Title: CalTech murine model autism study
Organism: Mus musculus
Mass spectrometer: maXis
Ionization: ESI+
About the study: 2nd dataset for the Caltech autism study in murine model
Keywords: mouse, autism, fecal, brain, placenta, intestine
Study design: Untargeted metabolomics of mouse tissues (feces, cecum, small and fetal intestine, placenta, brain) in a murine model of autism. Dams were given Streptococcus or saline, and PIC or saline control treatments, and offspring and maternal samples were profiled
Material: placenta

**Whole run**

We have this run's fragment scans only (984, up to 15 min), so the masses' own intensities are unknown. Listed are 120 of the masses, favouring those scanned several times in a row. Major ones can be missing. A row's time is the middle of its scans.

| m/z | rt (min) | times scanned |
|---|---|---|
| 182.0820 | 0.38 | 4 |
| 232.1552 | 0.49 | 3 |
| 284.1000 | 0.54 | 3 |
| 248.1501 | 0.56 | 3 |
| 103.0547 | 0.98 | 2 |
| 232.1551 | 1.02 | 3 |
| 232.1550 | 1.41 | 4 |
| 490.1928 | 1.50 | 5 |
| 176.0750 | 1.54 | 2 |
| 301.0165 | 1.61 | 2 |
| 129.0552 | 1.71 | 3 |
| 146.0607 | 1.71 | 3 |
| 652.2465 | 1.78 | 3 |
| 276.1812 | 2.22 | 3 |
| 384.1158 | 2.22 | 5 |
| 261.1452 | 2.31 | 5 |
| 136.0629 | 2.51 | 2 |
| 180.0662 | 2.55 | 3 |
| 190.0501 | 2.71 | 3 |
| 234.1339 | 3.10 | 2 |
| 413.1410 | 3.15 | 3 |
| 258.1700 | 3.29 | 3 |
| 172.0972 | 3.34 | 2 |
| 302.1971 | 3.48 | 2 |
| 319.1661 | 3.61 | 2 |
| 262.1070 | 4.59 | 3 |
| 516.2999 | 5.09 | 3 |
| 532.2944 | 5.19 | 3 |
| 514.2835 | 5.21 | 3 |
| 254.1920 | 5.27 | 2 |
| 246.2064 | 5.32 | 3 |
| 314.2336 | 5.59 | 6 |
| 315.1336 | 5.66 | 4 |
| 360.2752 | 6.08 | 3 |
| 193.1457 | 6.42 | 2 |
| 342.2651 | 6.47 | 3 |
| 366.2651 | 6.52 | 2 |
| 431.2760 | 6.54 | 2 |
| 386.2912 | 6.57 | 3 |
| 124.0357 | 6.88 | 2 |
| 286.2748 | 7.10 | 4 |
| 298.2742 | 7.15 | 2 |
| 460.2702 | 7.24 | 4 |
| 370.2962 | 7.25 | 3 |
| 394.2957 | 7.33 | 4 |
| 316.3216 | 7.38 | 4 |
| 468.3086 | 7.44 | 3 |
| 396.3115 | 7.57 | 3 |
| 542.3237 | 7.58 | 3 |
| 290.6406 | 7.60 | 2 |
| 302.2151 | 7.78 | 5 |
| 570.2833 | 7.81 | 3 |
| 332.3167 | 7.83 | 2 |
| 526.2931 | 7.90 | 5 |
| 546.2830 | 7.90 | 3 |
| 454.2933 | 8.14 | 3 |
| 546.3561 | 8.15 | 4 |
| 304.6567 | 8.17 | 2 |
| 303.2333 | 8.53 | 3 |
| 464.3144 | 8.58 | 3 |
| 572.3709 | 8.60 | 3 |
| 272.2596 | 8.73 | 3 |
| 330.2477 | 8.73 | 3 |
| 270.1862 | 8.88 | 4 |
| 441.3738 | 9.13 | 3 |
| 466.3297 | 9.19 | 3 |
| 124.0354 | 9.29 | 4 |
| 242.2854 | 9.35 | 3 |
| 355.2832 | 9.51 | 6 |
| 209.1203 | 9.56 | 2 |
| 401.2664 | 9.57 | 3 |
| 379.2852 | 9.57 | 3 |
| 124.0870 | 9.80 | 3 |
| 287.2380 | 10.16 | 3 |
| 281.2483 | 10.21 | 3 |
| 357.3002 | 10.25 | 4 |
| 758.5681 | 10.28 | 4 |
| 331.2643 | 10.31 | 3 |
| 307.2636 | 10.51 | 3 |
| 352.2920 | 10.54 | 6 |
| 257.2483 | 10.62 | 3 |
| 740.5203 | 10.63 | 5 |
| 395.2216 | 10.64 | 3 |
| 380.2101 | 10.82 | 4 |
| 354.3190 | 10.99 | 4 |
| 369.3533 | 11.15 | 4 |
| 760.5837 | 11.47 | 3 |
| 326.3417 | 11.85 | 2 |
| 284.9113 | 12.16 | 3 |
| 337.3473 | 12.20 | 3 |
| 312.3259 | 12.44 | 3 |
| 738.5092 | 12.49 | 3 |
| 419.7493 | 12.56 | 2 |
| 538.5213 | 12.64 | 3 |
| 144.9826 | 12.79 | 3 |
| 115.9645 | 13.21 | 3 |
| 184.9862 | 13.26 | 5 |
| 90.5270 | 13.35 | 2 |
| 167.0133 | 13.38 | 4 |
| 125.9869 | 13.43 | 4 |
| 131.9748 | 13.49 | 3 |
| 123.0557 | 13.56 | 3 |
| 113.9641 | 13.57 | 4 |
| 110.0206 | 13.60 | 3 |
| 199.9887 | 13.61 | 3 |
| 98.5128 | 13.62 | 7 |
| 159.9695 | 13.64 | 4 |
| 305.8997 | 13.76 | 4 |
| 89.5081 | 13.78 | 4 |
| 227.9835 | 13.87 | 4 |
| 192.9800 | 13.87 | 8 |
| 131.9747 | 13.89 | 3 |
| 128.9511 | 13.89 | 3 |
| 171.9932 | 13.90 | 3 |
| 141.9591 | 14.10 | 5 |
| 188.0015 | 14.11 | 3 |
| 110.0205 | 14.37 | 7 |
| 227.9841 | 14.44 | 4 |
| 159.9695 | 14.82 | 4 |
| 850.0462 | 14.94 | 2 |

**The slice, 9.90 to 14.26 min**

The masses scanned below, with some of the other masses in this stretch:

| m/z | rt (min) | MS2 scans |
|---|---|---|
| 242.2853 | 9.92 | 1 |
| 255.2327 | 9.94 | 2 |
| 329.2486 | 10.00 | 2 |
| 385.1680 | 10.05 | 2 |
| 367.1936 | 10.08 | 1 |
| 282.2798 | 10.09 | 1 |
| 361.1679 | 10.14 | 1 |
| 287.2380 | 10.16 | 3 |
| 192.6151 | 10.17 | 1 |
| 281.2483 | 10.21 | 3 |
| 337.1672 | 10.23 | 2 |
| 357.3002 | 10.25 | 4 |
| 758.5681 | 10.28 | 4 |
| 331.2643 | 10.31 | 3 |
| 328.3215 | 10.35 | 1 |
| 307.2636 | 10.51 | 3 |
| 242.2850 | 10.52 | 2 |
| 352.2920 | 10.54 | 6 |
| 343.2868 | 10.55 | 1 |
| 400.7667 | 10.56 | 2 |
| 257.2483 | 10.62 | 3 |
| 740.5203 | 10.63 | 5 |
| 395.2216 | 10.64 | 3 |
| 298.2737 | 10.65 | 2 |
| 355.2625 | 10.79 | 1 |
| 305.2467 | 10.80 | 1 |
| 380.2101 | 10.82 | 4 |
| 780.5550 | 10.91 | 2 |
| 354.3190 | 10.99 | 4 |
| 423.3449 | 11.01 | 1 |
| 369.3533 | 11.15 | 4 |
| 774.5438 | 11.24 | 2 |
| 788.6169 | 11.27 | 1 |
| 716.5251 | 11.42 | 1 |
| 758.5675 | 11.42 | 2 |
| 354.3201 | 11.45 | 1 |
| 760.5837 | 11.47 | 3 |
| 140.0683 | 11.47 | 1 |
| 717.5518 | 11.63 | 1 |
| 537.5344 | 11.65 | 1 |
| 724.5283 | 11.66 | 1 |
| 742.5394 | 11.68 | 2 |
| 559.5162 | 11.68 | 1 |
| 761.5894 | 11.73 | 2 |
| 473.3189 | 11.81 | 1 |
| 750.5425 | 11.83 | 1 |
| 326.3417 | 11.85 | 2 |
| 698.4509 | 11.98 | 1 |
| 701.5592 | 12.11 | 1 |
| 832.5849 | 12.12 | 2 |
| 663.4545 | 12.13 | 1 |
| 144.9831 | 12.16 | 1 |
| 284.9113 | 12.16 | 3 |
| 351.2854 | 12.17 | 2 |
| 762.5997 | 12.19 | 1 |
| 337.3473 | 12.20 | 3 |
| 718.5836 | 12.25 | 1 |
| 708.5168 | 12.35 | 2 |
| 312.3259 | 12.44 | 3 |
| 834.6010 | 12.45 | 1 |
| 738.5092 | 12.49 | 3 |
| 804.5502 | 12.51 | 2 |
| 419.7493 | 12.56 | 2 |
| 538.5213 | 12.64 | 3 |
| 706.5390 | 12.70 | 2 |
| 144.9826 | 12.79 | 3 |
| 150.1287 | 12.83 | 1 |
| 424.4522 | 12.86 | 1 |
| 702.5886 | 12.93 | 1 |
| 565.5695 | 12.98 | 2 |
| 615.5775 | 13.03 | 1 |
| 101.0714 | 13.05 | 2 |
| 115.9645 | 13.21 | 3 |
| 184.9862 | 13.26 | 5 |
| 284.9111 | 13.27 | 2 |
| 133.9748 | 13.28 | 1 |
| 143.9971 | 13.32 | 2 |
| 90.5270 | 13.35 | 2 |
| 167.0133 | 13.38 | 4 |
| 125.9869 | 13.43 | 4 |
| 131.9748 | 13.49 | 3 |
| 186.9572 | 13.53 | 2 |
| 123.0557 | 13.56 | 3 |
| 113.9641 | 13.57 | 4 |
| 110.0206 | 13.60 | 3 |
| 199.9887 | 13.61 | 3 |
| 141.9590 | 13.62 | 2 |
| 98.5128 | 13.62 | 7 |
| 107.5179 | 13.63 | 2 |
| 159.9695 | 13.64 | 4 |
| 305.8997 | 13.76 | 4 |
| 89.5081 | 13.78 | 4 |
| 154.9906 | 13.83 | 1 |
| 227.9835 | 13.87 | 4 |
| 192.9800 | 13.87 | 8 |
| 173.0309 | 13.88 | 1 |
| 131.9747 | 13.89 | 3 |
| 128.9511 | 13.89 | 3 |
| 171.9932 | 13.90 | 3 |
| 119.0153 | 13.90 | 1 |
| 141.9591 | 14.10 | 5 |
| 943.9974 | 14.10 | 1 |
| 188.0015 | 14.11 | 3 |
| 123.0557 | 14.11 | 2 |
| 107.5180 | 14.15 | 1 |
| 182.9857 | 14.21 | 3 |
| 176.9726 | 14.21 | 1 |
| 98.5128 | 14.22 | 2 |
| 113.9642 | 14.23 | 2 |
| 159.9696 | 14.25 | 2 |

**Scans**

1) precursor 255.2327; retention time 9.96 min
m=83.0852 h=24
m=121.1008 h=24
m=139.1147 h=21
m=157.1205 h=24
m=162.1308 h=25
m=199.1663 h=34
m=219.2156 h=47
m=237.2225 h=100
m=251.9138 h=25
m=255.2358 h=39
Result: The ion is C16H31O2+.

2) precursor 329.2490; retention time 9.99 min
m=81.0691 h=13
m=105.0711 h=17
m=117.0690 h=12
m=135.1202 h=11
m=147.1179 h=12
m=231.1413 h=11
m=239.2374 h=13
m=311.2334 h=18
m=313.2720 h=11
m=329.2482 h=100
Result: Tentative composition C22H33O2+.

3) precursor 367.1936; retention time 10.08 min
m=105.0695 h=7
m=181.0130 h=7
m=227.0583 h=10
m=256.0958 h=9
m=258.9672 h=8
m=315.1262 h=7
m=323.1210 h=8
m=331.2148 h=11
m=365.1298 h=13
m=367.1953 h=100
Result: Low-mass fragments fit 105.0695 C8H9+.

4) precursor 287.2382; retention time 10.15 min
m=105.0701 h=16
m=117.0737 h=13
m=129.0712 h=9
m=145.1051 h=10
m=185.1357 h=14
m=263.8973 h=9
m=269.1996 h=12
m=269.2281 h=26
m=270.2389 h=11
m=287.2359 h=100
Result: Neutral losses: H2O to 269.2281. Low-mass fragments fit 129.0712 C10H9+, 105.0701 C8H9+.

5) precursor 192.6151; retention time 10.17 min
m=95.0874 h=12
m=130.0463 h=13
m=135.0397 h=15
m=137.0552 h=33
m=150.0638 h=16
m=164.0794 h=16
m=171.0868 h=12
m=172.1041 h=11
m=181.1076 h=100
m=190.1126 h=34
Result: No annotation.

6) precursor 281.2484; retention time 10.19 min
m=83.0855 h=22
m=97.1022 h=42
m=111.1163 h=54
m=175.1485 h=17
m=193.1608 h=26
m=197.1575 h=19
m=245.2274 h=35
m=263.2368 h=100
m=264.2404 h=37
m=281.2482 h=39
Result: The ion is C18H33O2+. This scan alone may not settle the call. Confidence 0.97.
Peak formulas, by exact mass: m/z 83.0855 C6H11+; m/z 97.1022 C7H13+; m/z 193.1608 C13H21O+ (loss of C5H12O); m/z 245.2274 C18H29+ (loss of 2 H2O); m/z 263.2368 C18H31O+ (loss of H2O); m/z 281.2482 C18H33O2+ (precursor)

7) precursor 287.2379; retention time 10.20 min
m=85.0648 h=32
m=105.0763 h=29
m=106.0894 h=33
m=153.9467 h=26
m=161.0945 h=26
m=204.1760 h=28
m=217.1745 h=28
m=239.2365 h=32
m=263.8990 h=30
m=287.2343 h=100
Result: Tentative composition C20H31O+. This scan alone may not settle the call.

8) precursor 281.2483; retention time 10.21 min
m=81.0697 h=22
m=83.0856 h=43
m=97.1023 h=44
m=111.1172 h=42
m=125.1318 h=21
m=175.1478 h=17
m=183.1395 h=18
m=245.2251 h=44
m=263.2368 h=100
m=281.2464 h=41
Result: Ion C18H33O2+, likely [M+H]+ of C18H32O2; structure open. Confidence 0.82. Likely class: Fatty Acyls.
Peak formulas, by exact mass: m/z 81.0697 C6H9+; m/z 83.0856 C6H11+; m/z 97.1023 C7H13+; m/z 111.1172 C8H15+; m/z 183.1395 C11H19O2+ (loss of C7H14); m/z 263.2368 C18H31O+ (loss of H2O); m/z 281.2464 C18H33O2+ (precursor)

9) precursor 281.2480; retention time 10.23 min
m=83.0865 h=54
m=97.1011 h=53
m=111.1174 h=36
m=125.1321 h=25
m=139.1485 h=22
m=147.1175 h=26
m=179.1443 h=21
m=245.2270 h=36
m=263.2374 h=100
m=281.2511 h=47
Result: Ion C18H33O2+, likely [M+H]+ of C18H32O2; structure open. Confidence 0.82. Likely class: Fatty Acyls.
Peak formulas, by exact mass: m/z 83.0865 C6H11+; m/z 97.1011 C7H13+; m/z 111.1174 C8H15+; m/z 125.1321 C9H17+; m/z 139.1485 C10H19+; m/z 147.1175 C11H15+; m/z 179.1443 C12H19O+; m/z 245.2270 C18H29+ (loss of 2 H2O); m/z 263.2374 C18H31O+ (loss of H2O); m/z 281.2511 C18H33O2+ (precursor)

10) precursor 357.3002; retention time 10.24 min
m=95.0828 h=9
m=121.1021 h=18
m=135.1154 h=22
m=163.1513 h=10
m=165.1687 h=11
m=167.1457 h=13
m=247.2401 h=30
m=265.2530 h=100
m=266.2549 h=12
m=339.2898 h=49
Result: The ion is C21H41O4+. This scan alone may not settle the call. Confidence 0.98.
Peak formulas, by exact mass: m/z 121.1021 C9H13+; m/z 265.2530 C18H33O+ (loss of C3H8O3); m/z 339.2898 C21H39O3+ (loss of H2O)

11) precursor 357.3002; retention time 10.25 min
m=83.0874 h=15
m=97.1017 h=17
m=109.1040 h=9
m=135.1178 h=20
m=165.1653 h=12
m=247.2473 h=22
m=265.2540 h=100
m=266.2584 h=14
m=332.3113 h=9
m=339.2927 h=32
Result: The ion is C21H41O4+. This scan alone may not settle the call. Confidence 0.98.
Peak formulas, by exact mass: m/z 97.1017 C7H13+; m/z 135.1178 C10H15+; m/z 165.1653 C12H21+; m/z 265.2540 C18H33O+ (loss of C3H8O3); m/z 339.2927 C21H39O3+ (loss of H2O)

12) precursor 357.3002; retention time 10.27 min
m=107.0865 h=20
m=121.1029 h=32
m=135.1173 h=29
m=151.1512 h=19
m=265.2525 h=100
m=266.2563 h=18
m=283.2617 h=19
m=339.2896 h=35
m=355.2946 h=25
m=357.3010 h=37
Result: Ion C21H41O4+, likely [M+H]+ of C21H40O4; structure open.

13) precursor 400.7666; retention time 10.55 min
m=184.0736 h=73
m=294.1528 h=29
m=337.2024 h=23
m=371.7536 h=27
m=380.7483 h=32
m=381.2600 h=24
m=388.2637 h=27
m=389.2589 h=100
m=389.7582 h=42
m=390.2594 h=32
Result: No annotation.

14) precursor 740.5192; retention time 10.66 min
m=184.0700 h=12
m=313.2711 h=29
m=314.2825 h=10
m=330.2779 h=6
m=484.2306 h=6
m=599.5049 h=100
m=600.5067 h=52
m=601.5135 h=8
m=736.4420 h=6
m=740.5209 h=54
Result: The ion is C41H75NO8P+. Confidence 1.00.
Peak formulas, by exact mass: m/z 599.5049 C39H67O4+; m/z 740.5209 C41H75NO8P+ (precursor)

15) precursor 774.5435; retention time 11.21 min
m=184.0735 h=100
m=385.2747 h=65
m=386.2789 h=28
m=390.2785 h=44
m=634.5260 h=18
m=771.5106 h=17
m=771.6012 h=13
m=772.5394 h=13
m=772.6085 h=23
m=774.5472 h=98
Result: The ion is C45H77NO7P+. Confidence 0.99. Likely class: Glycerophospholipids.
Peak formulas, by exact mass: m/z 184.0735 C5H15NO4P+; m/z 774.5472 C45H77NO7P+ (precursor)

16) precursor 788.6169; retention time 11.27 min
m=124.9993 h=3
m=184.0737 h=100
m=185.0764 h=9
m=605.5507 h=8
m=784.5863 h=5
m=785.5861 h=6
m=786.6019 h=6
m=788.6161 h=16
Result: phosphatidylcholine; PC 36:1; C44H86NO8P; [M+H]+. Only the total of carbons and double bonds is known.
Peak formulas, by exact mass: m/z 184.0737 C5H15NO4P+; m/z 605.5507 C39H73O4+; m/z 788.6161 C44H87NO8P+ (precursor)

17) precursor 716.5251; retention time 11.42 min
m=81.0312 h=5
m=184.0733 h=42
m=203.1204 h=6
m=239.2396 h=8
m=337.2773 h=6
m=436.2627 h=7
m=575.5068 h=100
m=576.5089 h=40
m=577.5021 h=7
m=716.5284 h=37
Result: The ion is C39H75NO8P+. Confidence 1.00. Likely class: Glycerophospholipids.
Peak formulas, by exact mass: m/z 184.0733 C5H15NO4P+; m/z 575.5068 C37H67O4+; m/z 716.5284 C39H75NO8P+ (precursor)

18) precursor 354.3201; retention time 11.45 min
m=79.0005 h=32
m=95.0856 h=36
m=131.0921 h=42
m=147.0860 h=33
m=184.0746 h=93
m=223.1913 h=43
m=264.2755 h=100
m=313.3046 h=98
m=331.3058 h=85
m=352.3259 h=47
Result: Low-mass fragments fit 95.0856 C7H11+.

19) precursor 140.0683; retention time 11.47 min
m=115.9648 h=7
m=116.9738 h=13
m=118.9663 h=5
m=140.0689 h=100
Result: Tentative composition C5H11NNaO2+. This ion alone may not settle the call.

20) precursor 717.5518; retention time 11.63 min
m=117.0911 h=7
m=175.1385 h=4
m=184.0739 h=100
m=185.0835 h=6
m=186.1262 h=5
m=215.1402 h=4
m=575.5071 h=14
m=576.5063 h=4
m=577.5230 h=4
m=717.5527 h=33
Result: Tentative composition C39H78N2O7P+.
Peak formulas, by exact mass: m/z 117.0911 C6H13O2+; m/z 184.0739 C5H15NO4P+; m/z 215.1402 C10H19N2O3+; m/z 717.5527 C39H78N2O7P+ (precursor)

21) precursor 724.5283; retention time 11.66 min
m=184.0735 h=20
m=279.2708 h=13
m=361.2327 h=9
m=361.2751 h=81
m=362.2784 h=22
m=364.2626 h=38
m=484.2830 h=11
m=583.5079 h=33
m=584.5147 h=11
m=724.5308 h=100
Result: The ion is C41H75NO7P+. Confidence 0.99.
Peak formulas, by exact mass: m/z 184.0735 C5H15NO4P+; m/z 279.2708 C19H35O+; m/z 361.2751 C23H37O3+; m/z 364.2626 C18H39NO4P+; m/z 484.2830 C25H43NO6P+; m/z 583.5079 C39H67O3+; m/z 724.5308 C41H75NO7P+ (precursor)

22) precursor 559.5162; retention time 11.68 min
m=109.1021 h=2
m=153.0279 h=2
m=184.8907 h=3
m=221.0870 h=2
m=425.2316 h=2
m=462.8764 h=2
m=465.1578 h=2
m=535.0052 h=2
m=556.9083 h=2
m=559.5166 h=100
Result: The ion is C34H68N2NaO2+. This ion alone may not settle the call.

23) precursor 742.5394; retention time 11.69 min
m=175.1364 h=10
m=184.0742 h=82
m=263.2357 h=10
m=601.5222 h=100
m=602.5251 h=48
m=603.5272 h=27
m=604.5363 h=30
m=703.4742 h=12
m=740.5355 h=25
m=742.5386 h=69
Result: The ion is C41H77NO8P+. Confidence 0.99.
Peak formulas, by exact mass: m/z 175.1364 C12H17N+•; m/z 184.0742 C5H15NO4P+; m/z 601.5222 C39H69O4+

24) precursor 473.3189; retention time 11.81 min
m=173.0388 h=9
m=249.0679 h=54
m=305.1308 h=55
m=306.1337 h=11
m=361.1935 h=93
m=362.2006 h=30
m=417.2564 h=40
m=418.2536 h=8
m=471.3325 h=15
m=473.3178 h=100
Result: Ion C29H46O3P+, likely [M+H]+ of C29H45O3P; structure open. Confidence 0.91.
Peak formulas, by exact mass: m/z 249.0679 C13H14O3P+; m/z 305.1308 C17H22O3P+; m/z 361.1935 C21H30O3P+; m/z 362.2006 C21H31O3P+•; m/z 417.2564 C25H38O3P+ (loss of C4H8); m/z 473.3178 C29H46O3P+ (precursor)
Ranked candidates for C29H45O3P [M+H]+: CC(C)(C)c1ccc(OP(C)(=O)Oc2ccc(C(C)(C)C)cc2C(C)(C)C)c(C(C)(C)C)c1 (0.25); bis(2,4-ditert-butylphenyl) methyl phosphite, COP(Oc1ccc(C(C)(C)C)cc1C(C)(C)C)Oc1ccc(C(C)(C)C)cc1C(C)(C)C (0.14); Cc1cc(C(C)(C)C)c(OP(O)Oc2ccc(C(C)(C)C)cc2C(C)(C)C)c(C(C)(C)C)c1 (0.11); something else (0.50)

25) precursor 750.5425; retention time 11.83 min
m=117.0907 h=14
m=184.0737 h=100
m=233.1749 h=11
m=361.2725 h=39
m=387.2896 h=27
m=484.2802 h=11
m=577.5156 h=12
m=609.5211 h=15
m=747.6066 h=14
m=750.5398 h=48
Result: The ion is C43H77NO7P+. Confidence 0.98. Likely class: Glycerophospholipids.
Peak formulas, by exact mass: m/z 117.0907 C6H13O2+; m/z 184.0737 C5H15NO4P+; m/z 233.1749 C12H25O4+; m/z 387.2896 C25H39O3+; m/z 750.5398 C43H77NO7P+ (precursor)

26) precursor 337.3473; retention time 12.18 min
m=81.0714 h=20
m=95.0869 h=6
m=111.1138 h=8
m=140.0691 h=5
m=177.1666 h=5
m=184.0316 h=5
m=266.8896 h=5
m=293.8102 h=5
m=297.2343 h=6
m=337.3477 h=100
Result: Low-mass fragments fit 95.0869 C7H11+.

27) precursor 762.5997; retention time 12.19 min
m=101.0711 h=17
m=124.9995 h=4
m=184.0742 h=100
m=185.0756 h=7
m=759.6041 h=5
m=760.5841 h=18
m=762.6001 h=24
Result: Fragments are those of a phosphatidylcholine. Mass fits PC 34:0, C42H84NO8P, as [M+H]+. Only the total of carbons and double bonds is known.
Peak formulas, by exact mass: m/z 184.0742 C5H15NO4P+; m/z 762.6001 C42H85NO8P+ (precursor)

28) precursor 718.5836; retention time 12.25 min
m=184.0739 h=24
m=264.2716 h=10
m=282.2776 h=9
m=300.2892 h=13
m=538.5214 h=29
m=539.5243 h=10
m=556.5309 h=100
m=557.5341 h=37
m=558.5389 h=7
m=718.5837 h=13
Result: Ion C40H80NO9+, likely [M+H]+ of C40H79NO9; structure open. Confidence 0.95. Likely class: Fatty Acyls.
Peak formulas, by exact mass: m/z 300.2892 C18H38NO2+; m/z 538.5214 C34H68NO3+; m/z 556.5309 C34H70NO4+; m/z 718.5837 C40H80NO9+ (precursor)

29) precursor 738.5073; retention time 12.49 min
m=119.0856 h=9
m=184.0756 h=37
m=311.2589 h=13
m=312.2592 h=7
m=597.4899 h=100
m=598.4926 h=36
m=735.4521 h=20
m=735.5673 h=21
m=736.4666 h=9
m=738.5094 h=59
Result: The ion is C41H73NO8P+. Confidence 1.00.
Peak formulas, by exact mass: m/z 119.0856 C9H11+; m/z 184.0756 C12H10NO+; m/z 311.2589 C19H35O3+; m/z 597.4899 C39H65O4+; m/z 738.5094 C41H73NO8P+ (precursor)

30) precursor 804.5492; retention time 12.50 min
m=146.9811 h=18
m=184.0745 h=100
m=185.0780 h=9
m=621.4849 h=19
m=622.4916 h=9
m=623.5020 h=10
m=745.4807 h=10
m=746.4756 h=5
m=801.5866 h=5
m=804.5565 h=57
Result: Probably PC 38:7, C46H78NO8P, as [M+H]+. Confidence 0.90.
Peak formulas, by exact mass: m/z 184.0745 C5H15NO4P+; m/z 623.5020 C34H72O7P+; m/z 745.4807 C43H70O8P+ (loss of C3H9N); m/z 746.4756 C42H69NO8P+ (loss of C4H10); m/z 804.5565 C46H79NO8P+ (precursor)

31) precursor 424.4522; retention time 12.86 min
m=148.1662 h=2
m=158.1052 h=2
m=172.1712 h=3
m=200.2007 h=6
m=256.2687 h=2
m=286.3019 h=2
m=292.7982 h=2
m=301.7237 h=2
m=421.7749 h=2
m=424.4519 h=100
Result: Tentative composition C28H58NO+.

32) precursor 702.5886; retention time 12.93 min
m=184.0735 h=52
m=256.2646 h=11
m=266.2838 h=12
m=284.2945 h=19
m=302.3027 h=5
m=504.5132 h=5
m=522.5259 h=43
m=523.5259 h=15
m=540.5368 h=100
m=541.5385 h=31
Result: Neutral losses: C6H10O5 to 540.5368, C6H12O6 to 522.5259.

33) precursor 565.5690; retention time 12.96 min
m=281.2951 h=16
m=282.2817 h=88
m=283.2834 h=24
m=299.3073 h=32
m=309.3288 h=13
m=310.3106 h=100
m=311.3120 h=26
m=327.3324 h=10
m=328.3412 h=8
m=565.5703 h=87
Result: [M+H]+ of C36H72N2O2; probably N-[2-(hexadecanoylamino)ethyl]octadecanamide, CCCCCCCCCCCCCCCCCC(=O)NCCNC(=O)CCCCCCCCCCCCCCC or a near isomer. This scan alone may not settle the call. Confidence 0.73.
Peak formulas, by exact mass: m/z 281.2951 C18H37N2+; m/z 282.2817 C18H36NO+; m/z 299.3073 C18H39N2O+; m/z 309.3288 C20H41N2+; m/z 310.3106 C20H40NO+; m/z 565.5703 C36H73N2O2+ (precursor)

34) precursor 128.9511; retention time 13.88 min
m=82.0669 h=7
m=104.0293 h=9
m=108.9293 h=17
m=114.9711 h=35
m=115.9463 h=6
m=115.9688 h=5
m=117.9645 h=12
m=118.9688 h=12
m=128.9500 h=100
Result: Likely inorganic or metal-containing ion. Confidence 0.65.

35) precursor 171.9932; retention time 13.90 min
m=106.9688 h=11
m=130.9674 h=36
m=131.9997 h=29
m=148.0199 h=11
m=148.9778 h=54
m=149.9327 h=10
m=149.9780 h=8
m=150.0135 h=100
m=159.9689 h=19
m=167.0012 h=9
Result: Likely inorganic or metal-containing ion. This scan alone may not settle the call. Confidence 0.78.

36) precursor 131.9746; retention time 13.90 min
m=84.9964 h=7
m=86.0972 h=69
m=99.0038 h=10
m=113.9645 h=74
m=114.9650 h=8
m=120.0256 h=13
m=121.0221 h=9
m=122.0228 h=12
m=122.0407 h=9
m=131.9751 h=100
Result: Reads as iron adduct ion (FeC2H6NO2+). This scan alone may not settle the call. Confidence 0.93.

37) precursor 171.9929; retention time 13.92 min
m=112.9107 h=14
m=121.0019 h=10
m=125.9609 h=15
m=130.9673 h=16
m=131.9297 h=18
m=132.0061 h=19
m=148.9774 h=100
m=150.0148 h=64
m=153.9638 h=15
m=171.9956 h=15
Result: Likely inorganic or metal-containing ion. Confidence 0.65.

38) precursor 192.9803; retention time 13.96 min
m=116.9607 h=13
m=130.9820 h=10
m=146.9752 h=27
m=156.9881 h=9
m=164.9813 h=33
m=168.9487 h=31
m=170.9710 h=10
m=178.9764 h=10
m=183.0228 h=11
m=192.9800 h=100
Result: Likely inorganic or metal-containing ion. Confidence 0.65.

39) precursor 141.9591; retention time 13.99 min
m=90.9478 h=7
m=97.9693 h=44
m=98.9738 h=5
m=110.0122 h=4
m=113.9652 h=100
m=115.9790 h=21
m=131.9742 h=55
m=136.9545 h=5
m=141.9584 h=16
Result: Likely inorganic or metal-containing ion. Confidence 0.80.

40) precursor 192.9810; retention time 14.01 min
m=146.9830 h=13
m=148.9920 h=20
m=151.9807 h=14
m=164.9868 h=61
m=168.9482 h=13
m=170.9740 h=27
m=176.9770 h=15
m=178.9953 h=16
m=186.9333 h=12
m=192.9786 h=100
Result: Likely inorganic or metal-containing ion. Confidence 0.65.

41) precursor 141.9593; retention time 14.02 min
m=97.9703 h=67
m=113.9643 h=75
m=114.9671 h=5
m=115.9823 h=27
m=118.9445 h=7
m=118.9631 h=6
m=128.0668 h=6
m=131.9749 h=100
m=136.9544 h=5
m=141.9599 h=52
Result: Likely inorganic or metal-containing ion. Confidence 0.80.

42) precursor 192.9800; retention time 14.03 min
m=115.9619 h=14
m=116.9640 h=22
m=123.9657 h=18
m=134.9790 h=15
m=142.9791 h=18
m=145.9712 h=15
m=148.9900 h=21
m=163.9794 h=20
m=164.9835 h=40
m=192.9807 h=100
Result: Likely inorganic or metal-containing ion. Confidence 0.65.

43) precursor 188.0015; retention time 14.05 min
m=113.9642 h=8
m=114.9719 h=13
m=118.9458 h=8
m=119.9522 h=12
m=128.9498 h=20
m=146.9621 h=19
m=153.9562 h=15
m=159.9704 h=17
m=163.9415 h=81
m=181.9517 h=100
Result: Likely inorganic or metal-containing ion. Confidence 0.80.

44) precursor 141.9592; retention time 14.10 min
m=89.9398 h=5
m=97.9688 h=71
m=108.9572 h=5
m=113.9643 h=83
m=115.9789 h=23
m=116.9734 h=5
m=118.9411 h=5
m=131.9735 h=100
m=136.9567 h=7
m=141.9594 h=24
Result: Likely inorganic or metal-containing ion. Confidence 0.80.

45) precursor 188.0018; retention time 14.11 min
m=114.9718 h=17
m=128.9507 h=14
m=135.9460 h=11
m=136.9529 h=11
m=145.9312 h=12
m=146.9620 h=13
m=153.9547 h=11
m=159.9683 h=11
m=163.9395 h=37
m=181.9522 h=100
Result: Likely inorganic or metal-containing ion. Confidence 0.80.

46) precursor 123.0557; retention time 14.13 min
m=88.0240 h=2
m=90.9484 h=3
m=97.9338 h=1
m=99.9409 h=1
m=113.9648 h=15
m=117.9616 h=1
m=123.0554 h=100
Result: Tentative composition C6H7N2O+.

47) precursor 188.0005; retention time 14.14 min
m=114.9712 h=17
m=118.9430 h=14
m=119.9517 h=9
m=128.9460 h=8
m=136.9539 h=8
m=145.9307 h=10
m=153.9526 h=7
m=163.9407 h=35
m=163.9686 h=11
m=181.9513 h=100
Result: Likely inorganic or metal-containing ion. Confidence 0.80.

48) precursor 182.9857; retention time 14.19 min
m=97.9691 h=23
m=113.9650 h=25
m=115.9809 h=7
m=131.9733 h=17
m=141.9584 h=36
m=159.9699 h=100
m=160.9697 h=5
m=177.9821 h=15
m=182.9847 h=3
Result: Likely inorganic or metal-containing ion. Confidence 0.80.

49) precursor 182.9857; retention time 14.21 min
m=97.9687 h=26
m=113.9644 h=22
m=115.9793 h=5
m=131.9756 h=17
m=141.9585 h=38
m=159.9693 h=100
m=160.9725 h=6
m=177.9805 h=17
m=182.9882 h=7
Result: Likely inorganic or metal-containing ion. Confidence 0.80.

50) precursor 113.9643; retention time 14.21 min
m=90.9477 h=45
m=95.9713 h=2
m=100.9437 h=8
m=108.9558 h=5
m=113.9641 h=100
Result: Reads as iron adduct ion (FeC2H4NO+). This scan alone may not settle the call. Confidence 0.90.

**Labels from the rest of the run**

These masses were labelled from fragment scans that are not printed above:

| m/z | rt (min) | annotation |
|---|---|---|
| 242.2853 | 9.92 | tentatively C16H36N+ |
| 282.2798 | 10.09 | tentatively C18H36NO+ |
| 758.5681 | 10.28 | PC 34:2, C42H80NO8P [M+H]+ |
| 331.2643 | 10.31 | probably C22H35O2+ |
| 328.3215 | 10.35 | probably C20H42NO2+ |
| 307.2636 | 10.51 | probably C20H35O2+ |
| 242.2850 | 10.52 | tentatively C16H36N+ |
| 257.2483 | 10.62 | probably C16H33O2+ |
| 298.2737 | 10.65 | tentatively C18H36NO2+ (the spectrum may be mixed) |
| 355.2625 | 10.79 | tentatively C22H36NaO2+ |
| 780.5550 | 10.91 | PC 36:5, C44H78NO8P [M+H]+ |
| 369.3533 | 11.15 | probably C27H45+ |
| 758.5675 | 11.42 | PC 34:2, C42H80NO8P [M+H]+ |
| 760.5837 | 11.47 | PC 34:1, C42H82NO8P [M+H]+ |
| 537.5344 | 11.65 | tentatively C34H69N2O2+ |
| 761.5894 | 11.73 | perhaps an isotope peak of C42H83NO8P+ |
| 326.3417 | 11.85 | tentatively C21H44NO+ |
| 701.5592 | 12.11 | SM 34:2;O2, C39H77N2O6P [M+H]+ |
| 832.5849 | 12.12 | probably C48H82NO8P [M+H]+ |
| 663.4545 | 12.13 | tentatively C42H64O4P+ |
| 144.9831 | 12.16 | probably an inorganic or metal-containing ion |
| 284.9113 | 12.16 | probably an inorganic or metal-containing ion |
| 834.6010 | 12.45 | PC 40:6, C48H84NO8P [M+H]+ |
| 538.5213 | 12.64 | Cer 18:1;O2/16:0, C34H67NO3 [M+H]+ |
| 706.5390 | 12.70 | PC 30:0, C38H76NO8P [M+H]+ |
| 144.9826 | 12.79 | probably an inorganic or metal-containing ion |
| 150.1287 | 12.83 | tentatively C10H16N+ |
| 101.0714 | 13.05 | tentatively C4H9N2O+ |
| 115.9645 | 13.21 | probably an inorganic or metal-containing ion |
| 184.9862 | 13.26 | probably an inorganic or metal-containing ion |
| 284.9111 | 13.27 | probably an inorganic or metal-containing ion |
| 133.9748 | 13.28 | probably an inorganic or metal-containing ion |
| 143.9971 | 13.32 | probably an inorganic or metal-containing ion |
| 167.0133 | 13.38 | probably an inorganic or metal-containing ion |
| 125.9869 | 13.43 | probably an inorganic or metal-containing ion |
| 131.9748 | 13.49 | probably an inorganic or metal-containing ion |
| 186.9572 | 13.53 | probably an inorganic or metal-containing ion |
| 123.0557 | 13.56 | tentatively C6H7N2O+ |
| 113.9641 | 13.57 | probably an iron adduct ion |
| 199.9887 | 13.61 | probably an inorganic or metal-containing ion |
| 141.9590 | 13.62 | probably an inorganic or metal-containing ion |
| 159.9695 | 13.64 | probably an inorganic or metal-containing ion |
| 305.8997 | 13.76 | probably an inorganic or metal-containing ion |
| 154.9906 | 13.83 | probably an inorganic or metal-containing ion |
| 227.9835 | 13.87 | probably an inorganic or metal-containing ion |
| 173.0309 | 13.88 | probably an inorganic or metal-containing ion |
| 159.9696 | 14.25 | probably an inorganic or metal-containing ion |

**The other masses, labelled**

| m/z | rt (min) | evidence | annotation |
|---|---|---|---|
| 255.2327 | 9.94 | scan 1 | probably C16H31O2+ |
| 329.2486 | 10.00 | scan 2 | tentatively C22H33O2+ |
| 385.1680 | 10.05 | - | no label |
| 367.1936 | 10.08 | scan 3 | no label |
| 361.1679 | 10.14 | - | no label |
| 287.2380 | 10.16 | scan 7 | tentatively C20H31O+ |
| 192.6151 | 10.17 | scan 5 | no label |
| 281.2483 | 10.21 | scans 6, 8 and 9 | probably C18H32O2 [M+H]+ |
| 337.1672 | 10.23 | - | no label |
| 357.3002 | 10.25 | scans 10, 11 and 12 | probably C21H40O4 [M+H]+ |
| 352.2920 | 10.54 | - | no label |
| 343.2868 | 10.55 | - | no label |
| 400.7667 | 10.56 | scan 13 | no label |
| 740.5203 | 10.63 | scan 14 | C41H75NO8P+ |
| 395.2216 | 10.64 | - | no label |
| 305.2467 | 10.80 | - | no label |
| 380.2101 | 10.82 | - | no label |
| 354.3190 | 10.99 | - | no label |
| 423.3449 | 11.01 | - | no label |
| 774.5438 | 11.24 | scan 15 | C45H77NO7P+ |
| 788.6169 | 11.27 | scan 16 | PC 36:1, C44H86NO8P [M+H]+ |
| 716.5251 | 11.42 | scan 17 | C39H75NO8P+ |
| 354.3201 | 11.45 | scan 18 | no label |
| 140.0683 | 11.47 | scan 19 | tentatively C5H11NNaO2+ |
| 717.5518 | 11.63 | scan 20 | tentatively C39H78N2O7P+ |
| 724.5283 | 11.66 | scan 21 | C41H75NO7P+ |
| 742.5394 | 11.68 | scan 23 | C41H77NO8P+ |
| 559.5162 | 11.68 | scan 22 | probably C34H68N2NaO2+ |
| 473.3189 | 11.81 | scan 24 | probably C29H45O3P [M+H]+ |
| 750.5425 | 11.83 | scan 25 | C43H77NO7P+ |
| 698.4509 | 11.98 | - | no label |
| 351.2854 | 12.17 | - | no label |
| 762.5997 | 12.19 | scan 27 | PC 34:0, C42H84NO8P [M+H]+ |
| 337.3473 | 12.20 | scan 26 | no label |
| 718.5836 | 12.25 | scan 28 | probably C40H79NO9 [M+H]+ |
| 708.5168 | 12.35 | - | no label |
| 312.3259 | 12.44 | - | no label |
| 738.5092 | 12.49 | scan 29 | C41H73NO8P+ |
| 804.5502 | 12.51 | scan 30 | likely PC 38:7, C46H78NO8P [M+H]+ |
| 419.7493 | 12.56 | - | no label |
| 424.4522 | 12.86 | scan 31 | tentatively C28H58NO+ |
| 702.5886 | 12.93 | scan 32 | no label |
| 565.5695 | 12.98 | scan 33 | likely N-[2-(hexadecanoylamino)ethyl]octadecanamide or an isomer, C36H72N2O2 [M+H]+, usually a lab contaminant |
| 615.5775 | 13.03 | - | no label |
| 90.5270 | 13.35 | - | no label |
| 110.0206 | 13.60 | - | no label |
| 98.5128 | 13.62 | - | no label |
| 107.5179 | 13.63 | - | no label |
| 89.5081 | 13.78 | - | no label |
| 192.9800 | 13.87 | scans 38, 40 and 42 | probably an inorganic or metal-containing ion |
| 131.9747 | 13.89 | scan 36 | probably an iron adduct ion |
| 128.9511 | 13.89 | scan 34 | probably an inorganic or metal-containing ion |
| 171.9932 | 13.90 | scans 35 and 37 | probably an inorganic or metal-containing ion |
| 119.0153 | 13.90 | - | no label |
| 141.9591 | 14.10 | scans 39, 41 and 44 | probably an inorganic or metal-containing ion |
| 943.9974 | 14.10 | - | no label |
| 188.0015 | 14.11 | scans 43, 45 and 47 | probably an inorganic or metal-containing ion |
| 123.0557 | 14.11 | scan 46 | tentatively C6H7N2O+ |
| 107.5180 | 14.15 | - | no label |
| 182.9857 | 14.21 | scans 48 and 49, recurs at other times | probably an inorganic or metal-containing ion (perhaps background, or a peak's tail) |
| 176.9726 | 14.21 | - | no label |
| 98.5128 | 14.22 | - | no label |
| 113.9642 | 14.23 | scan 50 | probably an iron adduct ion |